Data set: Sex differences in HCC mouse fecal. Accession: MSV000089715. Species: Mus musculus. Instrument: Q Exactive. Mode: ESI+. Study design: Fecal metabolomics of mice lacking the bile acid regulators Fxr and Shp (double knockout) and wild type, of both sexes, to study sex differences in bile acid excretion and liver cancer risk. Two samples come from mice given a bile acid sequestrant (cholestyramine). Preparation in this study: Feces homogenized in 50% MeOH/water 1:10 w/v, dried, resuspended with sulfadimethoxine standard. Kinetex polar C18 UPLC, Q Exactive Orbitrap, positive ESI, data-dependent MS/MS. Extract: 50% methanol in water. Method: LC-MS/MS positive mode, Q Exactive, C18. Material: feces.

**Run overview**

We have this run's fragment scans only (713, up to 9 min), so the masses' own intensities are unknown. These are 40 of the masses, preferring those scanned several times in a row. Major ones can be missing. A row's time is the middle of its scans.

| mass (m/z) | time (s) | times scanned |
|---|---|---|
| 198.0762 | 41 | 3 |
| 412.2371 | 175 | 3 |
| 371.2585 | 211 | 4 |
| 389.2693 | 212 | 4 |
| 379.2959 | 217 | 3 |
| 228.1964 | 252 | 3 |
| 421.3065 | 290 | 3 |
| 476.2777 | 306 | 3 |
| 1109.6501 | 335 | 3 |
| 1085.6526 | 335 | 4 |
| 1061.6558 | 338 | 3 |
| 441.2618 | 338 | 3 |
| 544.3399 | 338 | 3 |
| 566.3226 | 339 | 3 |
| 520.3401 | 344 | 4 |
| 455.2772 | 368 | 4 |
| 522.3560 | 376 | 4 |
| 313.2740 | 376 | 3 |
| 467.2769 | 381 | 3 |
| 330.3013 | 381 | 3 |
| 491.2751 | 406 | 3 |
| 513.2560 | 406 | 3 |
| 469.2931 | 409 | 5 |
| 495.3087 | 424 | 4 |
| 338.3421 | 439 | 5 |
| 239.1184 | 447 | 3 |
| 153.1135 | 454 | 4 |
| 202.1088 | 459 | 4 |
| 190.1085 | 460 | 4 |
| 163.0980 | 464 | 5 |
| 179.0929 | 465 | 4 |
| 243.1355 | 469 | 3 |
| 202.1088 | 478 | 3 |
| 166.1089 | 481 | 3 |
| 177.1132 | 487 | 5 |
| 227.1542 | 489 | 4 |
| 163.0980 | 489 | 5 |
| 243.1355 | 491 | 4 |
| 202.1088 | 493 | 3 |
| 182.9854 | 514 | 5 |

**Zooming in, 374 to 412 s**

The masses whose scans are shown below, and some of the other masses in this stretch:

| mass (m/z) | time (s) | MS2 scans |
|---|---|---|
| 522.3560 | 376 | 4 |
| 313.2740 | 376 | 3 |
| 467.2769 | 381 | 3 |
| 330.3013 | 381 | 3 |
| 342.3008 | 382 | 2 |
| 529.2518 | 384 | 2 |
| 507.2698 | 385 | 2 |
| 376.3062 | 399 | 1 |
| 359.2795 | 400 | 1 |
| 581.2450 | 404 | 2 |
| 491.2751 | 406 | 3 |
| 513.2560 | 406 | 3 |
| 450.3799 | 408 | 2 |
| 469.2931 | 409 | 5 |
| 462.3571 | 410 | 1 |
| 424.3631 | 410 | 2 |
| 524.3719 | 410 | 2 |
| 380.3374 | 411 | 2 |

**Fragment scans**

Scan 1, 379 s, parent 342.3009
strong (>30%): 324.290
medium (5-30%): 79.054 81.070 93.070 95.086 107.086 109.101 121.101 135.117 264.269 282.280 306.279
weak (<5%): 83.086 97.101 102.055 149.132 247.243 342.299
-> [M+H]+ of C20H39NO3. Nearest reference: Cer 18:1;O2/2:0; the fit is partial. (ceramide).
Peak assignments:
- 79.054 C6H7+
- 81.070 C6H9+
- 83.086 C6H11+
- 93.070 C7H9+
- 95.086 C7H11+
- 97.101 C7H13+
- 102.055 C4H8NO2+
- 107.086 C8H11+
- 109.101 C8H13+
- 121.101 C9H13+
- 135.117 C10H15+
- 149.132 C11H17+
- 247.243 C18H31+
- 264.269 C18H34N+ (loss of C2H6O3)
- 282.280 C18H36NO+ (loss of C2H4O2)
- 306.279 C20H36NO+ (loss of 2 H2O)
- 324.290 C20H38NO2+ (loss of H2O)
- 342.299 precursor

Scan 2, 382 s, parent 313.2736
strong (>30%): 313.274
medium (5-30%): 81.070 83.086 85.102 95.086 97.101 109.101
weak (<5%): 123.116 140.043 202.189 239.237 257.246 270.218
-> The ion is C19H37O3+. Class: Glycerolipids.
Peak assignments:
- 81.070 C6H9+
- 83.086 C6H11+
- 85.102 C6H13+
- 95.086 C7H11+
- 97.101 C7H13+
- 109.101 C8H13+
- 123.116 C9H15+
- 239.237 C16H31O+ (loss of C3H6O2)
- 313.274 precursor

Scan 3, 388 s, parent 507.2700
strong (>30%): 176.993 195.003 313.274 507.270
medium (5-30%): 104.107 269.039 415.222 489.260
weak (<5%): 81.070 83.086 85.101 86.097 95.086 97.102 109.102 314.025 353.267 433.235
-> [M+Na]+ of LPG 16:0, C22H45O9P.
Peak assignments:
- 81.070 C6H9+
- 83.086 C6H11+
- 85.101 C6H13+
- 95.086 C7H11+
- 176.993 C3H7NaO5P+
- 195.003 C3H9NaO6P+
- 313.274 C19H37O3+
- 415.222 C19H37NaO6P+ (loss of C3H8O3)
- 489.260 C22H43NaO8P+ (loss of H2O)
- 507.270 precursor

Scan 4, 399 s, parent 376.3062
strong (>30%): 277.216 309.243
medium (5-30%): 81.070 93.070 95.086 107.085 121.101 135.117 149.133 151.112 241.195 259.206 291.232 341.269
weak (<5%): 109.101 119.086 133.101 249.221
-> Likely formula C20H38O5 ([M+NH4]+, ion C20H42NO5+). Class: Fatty Acyls.
Peak assignments:
- 81.070 C6H9+
- 93.070 C7H9+
- 95.086 C7H11+
- 107.085 C8H11+
- 109.101 C8H13+
- 119.086 C9H11+
- 121.101 C9H13+
- 133.101 C10H13+
- 135.117 C10H15+
- 149.133 C11H17+
- 151.112 C10H15O+
- 249.221 C17H29O+
- 259.206 C18H27O+
- 277.216 C18H29O2+
- 291.232 C19H31O2+
- 309.243 C19H33O3+
- 341.269 C20H37O4+ (loss of H2O + NH3)

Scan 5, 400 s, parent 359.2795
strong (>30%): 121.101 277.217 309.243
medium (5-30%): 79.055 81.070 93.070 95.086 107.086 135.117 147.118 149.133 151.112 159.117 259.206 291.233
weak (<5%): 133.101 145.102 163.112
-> Appears at about the same time as scan 4, and together they fit one molecule, C20H38O5, as [M+NH4]+ there and [M+H]+ here. That would make the ion C20H39O5+.
Peak assignments:
- 79.055 C6H7+
- 81.070 C6H9+
- 93.070 C7H9+
- 95.086 C7H11+
- 107.086 C8H11+
- 121.101 C9H13+
- 133.101 C10H13+
- 135.117 C10H15+
- 145.102 C11H13+
- 147.118 C11H15+
- 149.133 C11H17+
- 151.112 C10H15O+
- 159.117 C12H15+
- 163.112 C11H15O+
- 259.206 C18H27O+
- 277.217 C18H29O2+
- 291.233 C19H31O2+
- 309.243 C19H33O3+

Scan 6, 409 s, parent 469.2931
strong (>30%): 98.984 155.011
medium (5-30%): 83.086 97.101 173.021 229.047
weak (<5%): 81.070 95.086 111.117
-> [M+H]+ of LPG O-16:1, C22H45O8P.
Peak assignments:
- 83.086 C6H11+
- 97.101 C7H13+
- 98.984 H4O4P+
- 155.011 C3H8O5P+
- 173.021 C3H10O6P+
- 229.047 C6H14O7P+

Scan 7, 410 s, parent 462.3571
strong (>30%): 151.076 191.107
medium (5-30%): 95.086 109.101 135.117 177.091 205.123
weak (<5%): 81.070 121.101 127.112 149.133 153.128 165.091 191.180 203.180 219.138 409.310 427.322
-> Likely formula C28H44O4 ([M+NH4]+, ion C28H48NO4+). Class: Prenol lipids.
Peak assignments:
- 95.086 C7H11+
- 109.101 C8H13+
- 121.101 C9H13+
- 135.117 C10H15+
- 151.076 C9H11O2+
- 177.091 C11H13O2+
- 191.107 C12H15O2+
- 205.123 C13H17O2+

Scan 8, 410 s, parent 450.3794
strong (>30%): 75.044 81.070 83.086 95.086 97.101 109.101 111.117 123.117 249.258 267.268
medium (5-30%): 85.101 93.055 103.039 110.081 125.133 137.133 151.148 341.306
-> Likely formula C24H48O6 ([M+NH4]+, ion C24H52NO6+).
Peak assignments:
- 75.044 C3H7O2+
- 81.070 C6H9+
- 83.086 C6H11+
- 85.101 C6H13+
- 93.055 C3H9O3+
- 95.086 C7H11+
- 97.101 C7H13+
- 103.039 C4H7O3+
- 109.101 C8H13+
- 111.117 C8H15+
- 123.117 C9H15+
- 125.133 C9H17+
- 137.133 C10H17+
- 151.148 C11H19+
- 341.306 C21H41O3+

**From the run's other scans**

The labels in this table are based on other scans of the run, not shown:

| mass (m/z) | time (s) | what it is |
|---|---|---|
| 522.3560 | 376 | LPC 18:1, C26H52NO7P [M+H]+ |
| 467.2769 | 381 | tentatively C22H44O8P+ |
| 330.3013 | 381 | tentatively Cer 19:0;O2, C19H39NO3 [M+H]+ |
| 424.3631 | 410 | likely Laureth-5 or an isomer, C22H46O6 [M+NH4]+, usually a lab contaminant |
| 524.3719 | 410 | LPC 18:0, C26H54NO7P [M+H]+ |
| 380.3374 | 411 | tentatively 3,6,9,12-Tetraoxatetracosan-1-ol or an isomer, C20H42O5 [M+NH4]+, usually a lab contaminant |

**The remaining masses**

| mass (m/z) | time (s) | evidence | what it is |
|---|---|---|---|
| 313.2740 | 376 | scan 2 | C19H37O3+ |
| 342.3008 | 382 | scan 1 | tentatively Cer 18:1;O2/2:0 or an isomer, C20H39NO3 [M+H]+ |
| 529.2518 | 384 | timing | probably [M+2Na-H]+ of the molecule that gives 507.2698 (LPG 16:0) |
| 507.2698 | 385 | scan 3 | LPG 16:0, C22H45O9P [M+Na]+ |
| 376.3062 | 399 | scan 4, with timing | probably [M+NH4]+ of the molecule that gives 359.2795 (C20H38O5) |
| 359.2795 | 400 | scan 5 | probably C20H38O5 [M+H]+ |
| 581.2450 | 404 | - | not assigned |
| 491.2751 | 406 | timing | probably [M+Na]+ of the molecule that gives 469.2931 (LPG O-16:1) |
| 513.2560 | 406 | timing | probably [M+2Na-H]+ of the molecule that gives 469.2931 (LPG O-16:1) |
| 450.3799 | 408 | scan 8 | probably C24H48O6 [M+NH4]+ |
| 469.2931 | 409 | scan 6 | LPG O-16:1, C22H45O8P [M+H]+ |
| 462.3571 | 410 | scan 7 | probably C28H44O4 [M+NH4]+ |

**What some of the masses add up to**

- At 385 s, 2 masses probably come from one molecule, LPG 16:0 (C22H45O9P): 507.2698 [M+Na]+ and 529.2518 [M+2Na-H]+.
- At 400 s, 2 masses probably come from one molecule, C20H38O5: 359.2795 [M+H]+ and 376.3062 [M+NH4]+.
- At 409 s, 3 masses probably come from one molecule, LPG O-16:1 (C22H45O8P): 469.2931 [M+H]+, 491.2751 [M+Na]+ and 513.2560 [M+2Na-H]+.